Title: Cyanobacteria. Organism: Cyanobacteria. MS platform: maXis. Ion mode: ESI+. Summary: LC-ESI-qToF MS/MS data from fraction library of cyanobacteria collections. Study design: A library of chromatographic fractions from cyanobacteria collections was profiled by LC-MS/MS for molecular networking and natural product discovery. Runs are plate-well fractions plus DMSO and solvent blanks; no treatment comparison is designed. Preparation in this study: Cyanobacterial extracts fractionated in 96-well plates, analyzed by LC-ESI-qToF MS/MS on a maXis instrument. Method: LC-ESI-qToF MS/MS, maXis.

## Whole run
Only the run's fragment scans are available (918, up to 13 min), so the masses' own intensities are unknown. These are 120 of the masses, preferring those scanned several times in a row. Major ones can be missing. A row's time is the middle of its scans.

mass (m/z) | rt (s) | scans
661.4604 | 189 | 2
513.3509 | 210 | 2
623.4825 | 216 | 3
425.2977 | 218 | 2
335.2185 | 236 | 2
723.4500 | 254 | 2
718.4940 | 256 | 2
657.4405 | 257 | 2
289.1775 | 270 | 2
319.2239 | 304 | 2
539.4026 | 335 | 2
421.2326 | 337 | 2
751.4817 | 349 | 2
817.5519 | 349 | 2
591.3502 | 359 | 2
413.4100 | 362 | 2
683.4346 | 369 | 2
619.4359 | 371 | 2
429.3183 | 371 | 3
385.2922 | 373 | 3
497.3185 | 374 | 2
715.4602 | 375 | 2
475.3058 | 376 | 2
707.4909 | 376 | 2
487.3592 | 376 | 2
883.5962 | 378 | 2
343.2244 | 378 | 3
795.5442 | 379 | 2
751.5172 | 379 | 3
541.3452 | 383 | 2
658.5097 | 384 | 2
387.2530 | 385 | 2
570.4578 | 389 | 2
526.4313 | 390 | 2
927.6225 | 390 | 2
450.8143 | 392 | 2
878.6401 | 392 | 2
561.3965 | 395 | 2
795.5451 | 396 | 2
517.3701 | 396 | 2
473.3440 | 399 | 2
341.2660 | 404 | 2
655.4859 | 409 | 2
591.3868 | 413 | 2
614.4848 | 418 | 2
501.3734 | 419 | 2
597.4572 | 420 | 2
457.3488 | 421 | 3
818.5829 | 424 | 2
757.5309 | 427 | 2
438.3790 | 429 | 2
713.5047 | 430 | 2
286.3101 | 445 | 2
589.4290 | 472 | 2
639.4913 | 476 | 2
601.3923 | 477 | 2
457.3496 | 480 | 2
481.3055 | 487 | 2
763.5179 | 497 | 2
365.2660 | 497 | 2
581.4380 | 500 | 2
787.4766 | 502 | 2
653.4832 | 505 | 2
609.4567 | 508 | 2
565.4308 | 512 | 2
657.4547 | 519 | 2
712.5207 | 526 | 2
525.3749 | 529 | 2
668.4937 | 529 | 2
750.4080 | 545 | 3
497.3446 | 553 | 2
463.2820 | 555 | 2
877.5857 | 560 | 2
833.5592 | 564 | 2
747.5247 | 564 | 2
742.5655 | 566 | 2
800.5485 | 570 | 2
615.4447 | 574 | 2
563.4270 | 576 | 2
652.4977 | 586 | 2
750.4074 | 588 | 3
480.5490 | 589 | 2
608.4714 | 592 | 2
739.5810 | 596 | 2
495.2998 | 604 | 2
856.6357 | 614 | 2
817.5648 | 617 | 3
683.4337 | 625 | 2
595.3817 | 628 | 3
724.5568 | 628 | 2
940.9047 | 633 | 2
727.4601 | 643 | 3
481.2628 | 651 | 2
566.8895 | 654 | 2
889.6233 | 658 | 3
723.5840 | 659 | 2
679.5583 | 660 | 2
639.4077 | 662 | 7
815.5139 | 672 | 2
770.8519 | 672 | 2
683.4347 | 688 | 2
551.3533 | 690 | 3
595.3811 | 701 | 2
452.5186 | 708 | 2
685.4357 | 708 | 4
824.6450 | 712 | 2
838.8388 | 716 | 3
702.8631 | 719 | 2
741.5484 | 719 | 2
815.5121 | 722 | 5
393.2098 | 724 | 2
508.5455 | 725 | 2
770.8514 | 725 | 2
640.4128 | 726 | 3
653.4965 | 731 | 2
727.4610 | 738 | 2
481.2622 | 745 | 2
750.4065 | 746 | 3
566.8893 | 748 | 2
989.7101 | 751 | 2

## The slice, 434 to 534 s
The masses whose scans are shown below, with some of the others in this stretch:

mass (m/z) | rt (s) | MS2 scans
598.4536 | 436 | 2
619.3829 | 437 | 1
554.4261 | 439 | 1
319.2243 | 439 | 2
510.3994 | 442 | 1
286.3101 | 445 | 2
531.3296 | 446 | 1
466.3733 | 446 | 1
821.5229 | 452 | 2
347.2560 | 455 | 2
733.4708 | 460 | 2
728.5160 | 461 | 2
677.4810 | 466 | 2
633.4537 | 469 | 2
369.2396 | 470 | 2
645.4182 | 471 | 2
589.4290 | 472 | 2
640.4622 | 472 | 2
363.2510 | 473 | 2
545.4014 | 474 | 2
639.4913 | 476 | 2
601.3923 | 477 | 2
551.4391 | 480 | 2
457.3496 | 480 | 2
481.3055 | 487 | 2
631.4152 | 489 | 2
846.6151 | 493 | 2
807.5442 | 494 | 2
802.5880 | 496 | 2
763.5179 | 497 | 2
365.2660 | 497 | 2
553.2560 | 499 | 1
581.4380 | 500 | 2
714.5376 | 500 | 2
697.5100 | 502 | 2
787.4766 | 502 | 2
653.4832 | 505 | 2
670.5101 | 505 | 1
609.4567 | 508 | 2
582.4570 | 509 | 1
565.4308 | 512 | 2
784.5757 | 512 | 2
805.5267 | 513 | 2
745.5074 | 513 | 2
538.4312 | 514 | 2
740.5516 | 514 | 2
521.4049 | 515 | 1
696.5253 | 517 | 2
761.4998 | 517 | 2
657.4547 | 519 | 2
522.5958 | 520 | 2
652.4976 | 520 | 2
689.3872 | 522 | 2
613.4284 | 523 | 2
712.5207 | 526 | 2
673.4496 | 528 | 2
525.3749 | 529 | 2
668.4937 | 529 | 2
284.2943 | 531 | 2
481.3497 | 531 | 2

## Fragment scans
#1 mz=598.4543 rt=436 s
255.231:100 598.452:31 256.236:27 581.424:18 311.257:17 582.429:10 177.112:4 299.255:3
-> [M+NH4]+ of C30H60O10; a weak lead is CCCCCCCCCCCCCC(=O)OCCOCCOCCOCCOCCOCCOCCOCCO or something close to it. Estimated probability 0.69.
Annotated peaks: m/z 255.231 C16H31O2+; m/z 311.257 C19H35O3+; m/z 581.424 C30H61O10+ (loss of NH3); m/z 598.452 C30H64NO10+ (precursor)

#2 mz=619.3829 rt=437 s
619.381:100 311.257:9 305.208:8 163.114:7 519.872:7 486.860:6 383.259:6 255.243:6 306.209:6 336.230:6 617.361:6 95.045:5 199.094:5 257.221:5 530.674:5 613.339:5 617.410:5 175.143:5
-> Appears at about the same time as scan 1, and the two masses fit one molecule, C30H60O10, as [M+NH4]+ there and [M+K]+ here. So this ion is probably C30H60KO10+.

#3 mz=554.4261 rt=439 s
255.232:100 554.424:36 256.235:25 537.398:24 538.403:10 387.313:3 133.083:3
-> [M+NH4]+ of C28H56O9; probably CCCCCCCCCCCCCC(=O)OCCOCCOCCOCCOCCOCCOCCO or a near isomer. Estimated probability 0.71.
Annotated peaks: m/z 255.232 C16H31O2+; m/z 537.398 C28H57O9+ (loss of NH3); m/z 554.424 C28H60NO9+ (precursor)

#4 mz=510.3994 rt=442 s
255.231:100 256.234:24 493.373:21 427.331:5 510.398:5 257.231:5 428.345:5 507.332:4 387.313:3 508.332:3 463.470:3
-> [M+NH4]+ of C26H52O8; a weak lead is CCCCCCCCCCCCCC(=O)OCCOCCOCCOCCOCCOCCO or something close to it. Estimated probability 0.54.
Annotated peaks: m/z 255.231 C16H31O2+; m/z 493.373 C26H53O8+ (loss of NH3); m/z 510.398 C26H56NO8+ (precursor)

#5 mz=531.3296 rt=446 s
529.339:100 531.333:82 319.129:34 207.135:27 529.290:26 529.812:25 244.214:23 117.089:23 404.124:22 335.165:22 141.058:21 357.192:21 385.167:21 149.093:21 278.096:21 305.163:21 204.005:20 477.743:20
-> Elutes with scan 4, and the two masses fit one molecule, C26H52O8, as [M+NH4]+ there and [M+K]+ here. So this ion is probably C26H52KO8+.

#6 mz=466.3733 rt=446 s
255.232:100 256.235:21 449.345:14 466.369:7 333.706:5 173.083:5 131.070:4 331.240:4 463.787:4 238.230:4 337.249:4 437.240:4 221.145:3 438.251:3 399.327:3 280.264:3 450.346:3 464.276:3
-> [M+NH4]+ of C24H48O7; a weak lead is CCCCCCCCCCCCCC(=O)OCCOCCOCCOCCOCCO or something close to it. Estimated probability 0.62.
Annotated peaks: m/z 131.070 C6H11O3+; m/z 255.232 C16H31O2+; m/z 449.345 C24H49O7+ (loss of NH3); m/z 466.369 C24H52NO7+ (precursor)

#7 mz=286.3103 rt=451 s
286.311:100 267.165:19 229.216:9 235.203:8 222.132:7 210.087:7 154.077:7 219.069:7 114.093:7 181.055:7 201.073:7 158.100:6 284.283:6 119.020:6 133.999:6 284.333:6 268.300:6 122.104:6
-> Ion formula probably C18H40NO+. A better scan would help confirm this.

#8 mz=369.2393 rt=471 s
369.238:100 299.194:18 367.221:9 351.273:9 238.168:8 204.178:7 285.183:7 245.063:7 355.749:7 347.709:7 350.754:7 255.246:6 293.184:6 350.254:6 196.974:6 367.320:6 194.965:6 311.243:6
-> Ion formula probably C22H34NaO3+. A better scan would help confirm this.

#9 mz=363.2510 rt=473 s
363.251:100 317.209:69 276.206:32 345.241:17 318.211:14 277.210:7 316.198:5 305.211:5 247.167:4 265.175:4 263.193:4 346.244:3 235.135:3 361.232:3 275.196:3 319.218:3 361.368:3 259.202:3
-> C20H36NaO4+; most likely C20H36O4 as [M+Na]+. No structure assigned. A better scan would help confirm this. Estimated probability 0.83.
Annotated peaks: m/z 247.167 C14H24NaO2+ (loss of C6H12O2); m/z 265.175 C14H26NaO3+ (loss of C6H10O); m/z 275.196 C16H28NaO2+ (loss of C4H8O2); m/z 317.209 C18H30NaO3+ (loss of C2H6O); m/z 345.241 C20H34NaO3+ (loss of H2O); m/z 363.251 C20H36NaO4+ (precursor)

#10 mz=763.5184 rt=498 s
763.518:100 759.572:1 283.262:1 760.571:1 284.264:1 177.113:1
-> Composition C38H76NaO13+; not identified further. This ion alone may not settle the call.

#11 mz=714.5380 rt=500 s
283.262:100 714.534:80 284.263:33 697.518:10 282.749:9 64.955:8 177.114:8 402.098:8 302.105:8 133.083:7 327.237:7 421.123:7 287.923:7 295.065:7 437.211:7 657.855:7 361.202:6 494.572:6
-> [M+NH4]+ of C36H72O12; a weak lead is CCCCCCCCCCCCCCCC(=O)OCCOCCOCCOCCOCCOCCOCCOCCOCCOCCO or something close to it. A better scan would help confirm this. Estimated probability 0.69.
Annotated peaks: m/z 283.262 C18H35O2+; m/z 295.065 C10H15O10+; m/z 361.202 C21H29O5+; m/z 697.518 C36H73O12+ (loss of NH3); m/z 714.534 C36H76NO12+ (precursor)

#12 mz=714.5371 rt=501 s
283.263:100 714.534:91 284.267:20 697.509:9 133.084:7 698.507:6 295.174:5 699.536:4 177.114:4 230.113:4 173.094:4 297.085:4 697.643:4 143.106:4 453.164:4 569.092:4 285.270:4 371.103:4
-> [M+NH4]+ of C36H72O12; a weak lead is CCCCCCCCCCCCCCCC(=O)OCCOCCOCCOCCOCCOCCOCCOCCOCCOCCO or something close to it. Estimated probability 0.66. Class: Fatty Acyls.
Annotated peaks: m/z 133.084 C6H13O3+; m/z 177.114 C8H17O4+; m/z 283.263 C18H35O2+; m/z 295.174 C13H27O7+; m/z 697.509 C36H73O12+ (loss of NH3); m/z 698.507 C35H72NO12+ (loss of CH4); m/z 714.534 C36H76NO12+ (precursor)

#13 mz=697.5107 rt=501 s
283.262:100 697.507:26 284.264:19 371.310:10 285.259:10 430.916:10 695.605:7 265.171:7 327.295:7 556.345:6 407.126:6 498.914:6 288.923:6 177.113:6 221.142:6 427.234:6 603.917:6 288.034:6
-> Comes out with scan 11, and the two masses fit one molecule, C36H72O12, as [M+NH4]+ there and [M+H]+ here. The ion is then C36H73O12+.
Annotated peaks: m/z 177.113 C8H17O4+; m/z 283.262 C18H35O2+; m/z 285.259 C21H33+; m/z 697.507 C36H73O12+ (precursor)

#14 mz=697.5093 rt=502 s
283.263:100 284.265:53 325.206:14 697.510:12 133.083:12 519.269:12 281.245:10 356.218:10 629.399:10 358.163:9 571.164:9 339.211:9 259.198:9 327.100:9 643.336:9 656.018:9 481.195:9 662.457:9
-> Elutes with scan 11, and the two masses fit one molecule, C36H72O12, as [M+NH4]+ there and [M+H]+ here. So this ion is probably C36H73O12+.
Annotated peaks: m/z 281.245 C18H33O2+; m/z 283.263 C18H35O2+; m/z 339.211 C26H27+; m/z 697.510 C36H73O12+ (precursor)

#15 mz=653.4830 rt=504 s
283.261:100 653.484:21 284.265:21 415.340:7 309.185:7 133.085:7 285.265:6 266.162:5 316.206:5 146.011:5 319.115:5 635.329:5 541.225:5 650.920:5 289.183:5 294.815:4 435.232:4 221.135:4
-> Ion formula probably C34H69O11+. Estimated probability 0.54.
Possible structures for C34H68O11 [M+H]+ (probability): CCCCCCCCCCCCCCCC(=O)OCCOCCOCCOCCOCCOCCOCCOCCOCCO 19%; none of these 81%
Annotated peaks: m/z 133.085 C6H13O3+; m/z 283.261 C18H35O2+; m/z 309.185 C21H25O2+; m/z 415.340 C24H47O5+; m/z 653.484 C34H69O11+ (precursor)

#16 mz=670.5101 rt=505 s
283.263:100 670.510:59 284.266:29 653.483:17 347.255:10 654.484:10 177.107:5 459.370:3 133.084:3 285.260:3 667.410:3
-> [M+NH4]+ of C34H68O11; a weak lead is CCCCCCCCCCCCCCCC(=O)OCCOCCOCCOCCOCCOCCOCCOCCOCCO or something close to it. Estimated probability 0.67. Class: Fatty Acyls.
Annotated peaks: m/z 283.263 C18H35O2+; m/z 347.255 C22H35O3+; m/z 653.483 C34H69O11+ (loss of NH3); m/z 654.484 C33H68NO11+ (loss of CH4); m/z 670.510 C34H72NO11+ (precursor)

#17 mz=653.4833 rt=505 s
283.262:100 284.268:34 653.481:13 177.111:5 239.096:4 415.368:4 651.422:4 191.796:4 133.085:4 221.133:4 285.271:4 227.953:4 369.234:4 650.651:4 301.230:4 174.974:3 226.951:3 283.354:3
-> Comes out with scan 16, and the two masses fit one molecule, C34H68O11, as [M+NH4]+ there and [M+H]+ here. The ion is then C34H69O11+.
Annotated peaks: m/z 133.085 C6H13O3+; m/z 177.111 C8H17O4+; m/z 221.133 C17H17+; m/z 283.262 C18H35O2+; m/z 653.481 C34H69O11+ (precursor)

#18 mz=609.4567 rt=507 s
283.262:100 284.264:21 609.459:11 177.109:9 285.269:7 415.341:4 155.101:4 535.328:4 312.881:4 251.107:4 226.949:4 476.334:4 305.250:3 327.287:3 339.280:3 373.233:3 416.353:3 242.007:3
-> Ion formula probably C32H65O10+. Estimated probability 0.57.
Possible structures for C32H64O10 [M+H]+ (probability): CCCCCCCCCCCCCCCC(=O)OCCOCCOCCOCCOCCOCCOCCOCCO 14%; none of these 86%
Annotated peaks: m/z 283.262 C18H35O2+; m/z 415.341 C24H47O5+ (loss of C8H18O5); m/z 609.459 C32H65O10+ (precursor)

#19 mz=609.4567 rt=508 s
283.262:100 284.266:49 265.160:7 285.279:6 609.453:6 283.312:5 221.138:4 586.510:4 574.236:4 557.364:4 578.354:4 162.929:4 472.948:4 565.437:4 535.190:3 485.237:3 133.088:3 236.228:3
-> Ion formula probably C32H65O10+. Estimated probability 0.57.
Possible structures for C32H64O10 [M+H]+ (probability): CCCCCCCCCCCCCCCC(=O)OCCOCCOCCOCCOCCOCCOCCOCCO 19%; none of these 81%
Annotated peaks: m/z 221.138 C10H21O5+; m/z 265.160 C19H21O+; m/z 283.262 C18H35O2+; m/z 285.279 C18H37O2+; m/z 609.453 C32H65O10+ (precursor)

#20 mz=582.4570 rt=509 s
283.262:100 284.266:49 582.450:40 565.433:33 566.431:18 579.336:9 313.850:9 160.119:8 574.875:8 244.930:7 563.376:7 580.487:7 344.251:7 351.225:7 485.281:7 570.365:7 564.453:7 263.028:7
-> [M+NH4]+ of C30H60O9; a weak lead is CCCCCCCCCCCCCCCC(=O)OCCOCCOCCOCCOCCOCCOCCO or something close to it. A better scan would help confirm this. Estimated probability 0.67.
Annotated peaks: m/z 283.262 C18H35O2+; m/z 564.453 C30H62NO8+ (loss of H2O); m/z 565.433 C30H61O9+ (loss of NH3); m/z 566.431 C29H60NO9+ (loss of CH4); m/z 582.450 C30H64NO9+ (precursor)

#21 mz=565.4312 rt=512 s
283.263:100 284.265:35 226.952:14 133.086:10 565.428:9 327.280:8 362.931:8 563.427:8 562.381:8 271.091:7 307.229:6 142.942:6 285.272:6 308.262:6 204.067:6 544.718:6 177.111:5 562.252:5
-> Appears at about the same time as scan 20, and the two masses fit one molecule, C30H60O9, as [M+NH4]+ there and [M+H]+ here. So this ion is probably C30H61O9+.
Annotated peaks: m/z 133.086 C6H13O3+; m/z 177.111 C8H17O4+; m/z 283.263 C18H35O2+; m/z 307.229 C19H31O3+; m/z 565.428 C30H61O9+ (precursor)

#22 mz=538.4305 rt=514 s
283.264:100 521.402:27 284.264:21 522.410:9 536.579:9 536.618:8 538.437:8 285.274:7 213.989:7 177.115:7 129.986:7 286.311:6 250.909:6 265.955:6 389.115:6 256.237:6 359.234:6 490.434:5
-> [M+NH4]+ of C28H56O8; a weak lead is CCCCCCCCCCCCCCCC(=O)OCCOCCOCCOCCOCCOCCO or something close to it. A better scan would help confirm this. Estimated probability 0.67.
Annotated peaks: m/z 283.264 C18H35O2+; m/z 286.311 C18H40NO+; m/z 521.402 C28H57O8+ (loss of NH3); m/z 538.437 C28H60NO8+ (precursor)

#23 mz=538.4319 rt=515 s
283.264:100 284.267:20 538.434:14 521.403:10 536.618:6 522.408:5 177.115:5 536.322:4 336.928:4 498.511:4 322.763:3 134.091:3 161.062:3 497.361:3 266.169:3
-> [M+NH4]+ of C28H56O8; a weak lead is CCCCCCCCCCCCCCCC(=O)OCCOCCOCCOCCOCCOCCO or something close to it. Estimated probability 0.66. Class: Fatty Acyls.
Annotated peaks: m/z 283.264 C18H35O2+; m/z 521.403 C28H57O8+ (loss of NH3); m/z 538.434 C28H60NO8+ (precursor)

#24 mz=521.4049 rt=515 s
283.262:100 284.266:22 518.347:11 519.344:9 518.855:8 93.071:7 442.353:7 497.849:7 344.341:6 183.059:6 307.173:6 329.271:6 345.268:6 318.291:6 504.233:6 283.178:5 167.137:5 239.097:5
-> Comes out with scan 22, and the two masses fit one molecule, C28H56O8, as [M+NH4]+ there and [M+H]+ here. So this ion is probably C28H57O8+.
Annotated peaks: m/z 93.071 C7H9+; m/z 283.178 C12H27O7+; m/z 283.262 C18H35O2+; m/z 307.173 C14H27O7+; m/z 329.271 C19H37O4+ (loss of C9H20O4)

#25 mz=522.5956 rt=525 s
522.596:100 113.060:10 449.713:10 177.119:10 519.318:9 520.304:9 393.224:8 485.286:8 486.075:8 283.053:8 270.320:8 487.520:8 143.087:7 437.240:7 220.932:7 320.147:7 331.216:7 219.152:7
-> Ion formula probably C36H76N+. A better scan would help confirm this.

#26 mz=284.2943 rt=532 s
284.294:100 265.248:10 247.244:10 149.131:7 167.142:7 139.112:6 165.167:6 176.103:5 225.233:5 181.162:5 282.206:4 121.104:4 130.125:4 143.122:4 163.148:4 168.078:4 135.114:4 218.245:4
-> Ion formula probably C18H38NO+.

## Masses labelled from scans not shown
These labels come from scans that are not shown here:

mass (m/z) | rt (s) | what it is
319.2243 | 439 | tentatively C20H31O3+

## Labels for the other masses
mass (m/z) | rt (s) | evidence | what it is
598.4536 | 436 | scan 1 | tentatively CCCCCCCCCCCCCC(=O)OCCOCCOCCOCCOCCOCCOCCOCCO or an isomer, C30H60O10 [M+NH4]+, usually a lab contaminant
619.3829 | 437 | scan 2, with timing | probably [M+K]+ of the molecule that gives 598.4536 (tentatively CCCCCCCCCCCCCC(=O)OCCOCCOCCOCCOCCOCCOCCOCCO or an isomer), usually a lab contaminant
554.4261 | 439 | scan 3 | likely CCCCCCCCCCCCCC(=O)OCCOCCOCCOCCOCCOCCOCCO or an isomer, C28H56O9 [M+NH4]+, usually a lab contaminant
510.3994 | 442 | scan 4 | tentatively CCCCCCCCCCCCCC(=O)OCCOCCOCCOCCOCCOCCO or an isomer, C26H52O8 [M+NH4]+, usually a lab contaminant
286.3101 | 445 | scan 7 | tentatively C18H40NO+
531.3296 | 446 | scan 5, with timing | probably [M+K]+ of the molecule that gives 510.3994 (tentatively CCCCCCCCCCCCCC(=O)OCCOCCOCCOCCOCCOCCO or an isomer), usually a lab contaminant
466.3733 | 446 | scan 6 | tentatively CCCCCCCCCCCCCC(=O)OCCOCCOCCOCCOCCO or an isomer, C24H48O7 [M+NH4]+, usually a lab contaminant
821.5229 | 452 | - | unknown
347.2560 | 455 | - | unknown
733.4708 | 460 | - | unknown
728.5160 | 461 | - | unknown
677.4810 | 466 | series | likely an ethoxylated polymer, one of a series 44.026 Da apart in neutral mass
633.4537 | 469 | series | likely an ethoxylated polymer, one of a series 44.026 Da apart in neutral mass
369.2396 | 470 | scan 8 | tentatively C22H34NaO3+
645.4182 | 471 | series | likely an ethoxylated polymer, one of a series 44.026 Da apart in neutral mass
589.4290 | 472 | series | likely an ethoxylated polymer, one of a series 44.026 Da apart in neutral mass
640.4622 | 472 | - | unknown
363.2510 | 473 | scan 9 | probably C20H36O4 [M+Na]+
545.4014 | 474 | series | likely an ethoxylated polymer, one of a series 44.026 Da apart in neutral mass
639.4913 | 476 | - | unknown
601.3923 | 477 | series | likely an ethoxylated polymer, one of a series 44.026 Da apart in neutral mass
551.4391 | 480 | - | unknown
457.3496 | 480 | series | likely an ethoxylated polymer, one of a series 44.026 Da apart in neutral mass
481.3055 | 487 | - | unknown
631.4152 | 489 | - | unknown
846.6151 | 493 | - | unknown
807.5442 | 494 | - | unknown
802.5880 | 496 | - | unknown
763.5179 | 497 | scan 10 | probably C38H76NaO13+
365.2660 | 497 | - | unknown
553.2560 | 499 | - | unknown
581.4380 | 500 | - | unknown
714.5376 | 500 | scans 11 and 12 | tentatively CCCCCCCCCCCCCCCC(=O)OCCOCCOCCOCCOCCOCCOCCOCCOCCOCCO or an isomer, C36H72O12 [M+NH4]+, usually a lab contaminant
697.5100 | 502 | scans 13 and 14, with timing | probably [M+H]+ of the molecule that gives 714.5376 (C36H72O12), usually a lab contaminant
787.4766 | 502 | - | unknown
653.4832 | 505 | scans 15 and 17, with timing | probably [M+H]+ of the molecule that gives 670.5101 (C34H68O11), usually a lab contaminant
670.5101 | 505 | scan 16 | tentatively CCCCCCCCCCCCCCCC(=O)OCCOCCOCCOCCOCCOCCOCCOCCOCCO or an isomer, C34H68O11 [M+NH4]+, usually a lab contaminant
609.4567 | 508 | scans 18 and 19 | tentatively C32H65O10+, in a PEG-type series, so probably a contaminant
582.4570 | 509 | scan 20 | tentatively CCCCCCCCCCCCCCCC(=O)OCCOCCOCCOCCOCCOCCOCCO or an isomer, C30H60O9 [M+NH4]+, usually a lab contaminant
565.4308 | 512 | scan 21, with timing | probably [M+H]+ of the molecule that gives 582.4570 (tentatively CCCCCCCCCCCCCCCC(=O)OCCOCCOCCOCCOCCOCCOCCO or an isomer), usually a lab contaminant
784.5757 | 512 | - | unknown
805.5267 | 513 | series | likely an ethoxylated polymer, one of a series 44.026 Da apart in neutral mass
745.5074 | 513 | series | likely an ethoxylated polymer, one of a series 44.026 Da apart in neutral mass
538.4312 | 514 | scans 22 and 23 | tentatively CCCCCCCCCCCCCCCC(=O)OCCOCCOCCOCCOCCOCCO or an isomer, C28H56O8 [M+NH4]+, usually a lab contaminant
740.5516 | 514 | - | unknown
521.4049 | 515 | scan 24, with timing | probably [M+H]+ of the molecule that gives 538.4312 (tentatively CCCCCCCCCCCCCCCC(=O)OCCOCCOCCOCCOCCOCCO or an isomer), usually a lab contaminant
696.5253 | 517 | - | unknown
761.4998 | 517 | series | likely an ethoxylated polymer, one of a series 44.026 Da apart in neutral mass
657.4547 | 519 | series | likely an ethoxylated polymer, one of a series 44.026 Da apart in neutral mass
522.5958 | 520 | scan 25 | tentatively C36H76N+
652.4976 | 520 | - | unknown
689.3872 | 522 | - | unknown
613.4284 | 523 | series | likely an ethoxylated polymer, one of a series 44.026 Da apart in neutral mass
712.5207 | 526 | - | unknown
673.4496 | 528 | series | likely an ethoxylated polymer, one of a series 44.026 Da apart in neutral mass
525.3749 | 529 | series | likely an ethoxylated polymer, one of a series 44.026 Da apart in neutral mass
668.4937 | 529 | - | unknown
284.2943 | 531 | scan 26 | tentatively C18H38NO+
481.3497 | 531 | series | likely an ethoxylated polymer, one of a series 44.026 Da apart in neutral mass

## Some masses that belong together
- At 436 s, 2 masses probably come from one molecule, tentatively CCCCCCCCCCCCCC(=O)OCCOCCOCCOCCOCCOCCOCCOCCO or an isomer (C30H60O10), usually a lab contaminant: 598.4536 [M+NH4]+ and 619.3829 [M+K]+.
- At 442 s, 2 masses probably come from one molecule, tentatively CCCCCCCCCCCCCC(=O)OCCOCCOCCOCCOCCOCCO or an isomer (C26H52O8), usually a lab contaminant: 510.3994 [M+NH4]+ and 531.3296 [M+K]+.
- At 500 s, 2 masses probably come from one molecule, tentatively CCCCCCCCCCCCCCCC(=O)OCCOCCOCCOCCOCCOCCOCCOCCOCCOCCO or an isomer (C36H72O12), usually a lab contaminant: 714.5376 [M+NH4]+ and 697.5100 [M+H]+.
- At 505 s, 2 masses probably come from one molecule, tentatively CCCCCCCCCCCCCCCC(=O)OCCOCCOCCOCCOCCOCCOCCOCCOCCO or an isomer (C34H68O11), usually a lab contaminant: 670.5101 [M+NH4]+ and 653.4832 [M+H]+.
- At 509 s, 2 masses probably come from one molecule, tentatively CCCCCCCCCCCCCCCC(=O)OCCOCCOCCOCCOCCOCCOCCO or an isomer (C30H60O9), usually a lab contaminant: 582.4570 [M+NH4]+ and 565.4308 [M+H]+.
- At 514 s, 2 masses probably come from one molecule, tentatively CCCCCCCCCCCCCCCC(=O)OCCOCCOCCOCCOCCOCCO or an isomer (C28H56O8), usually a lab contaminant: 538.4312 [M+NH4]+ and 521.4049 [M+H]+.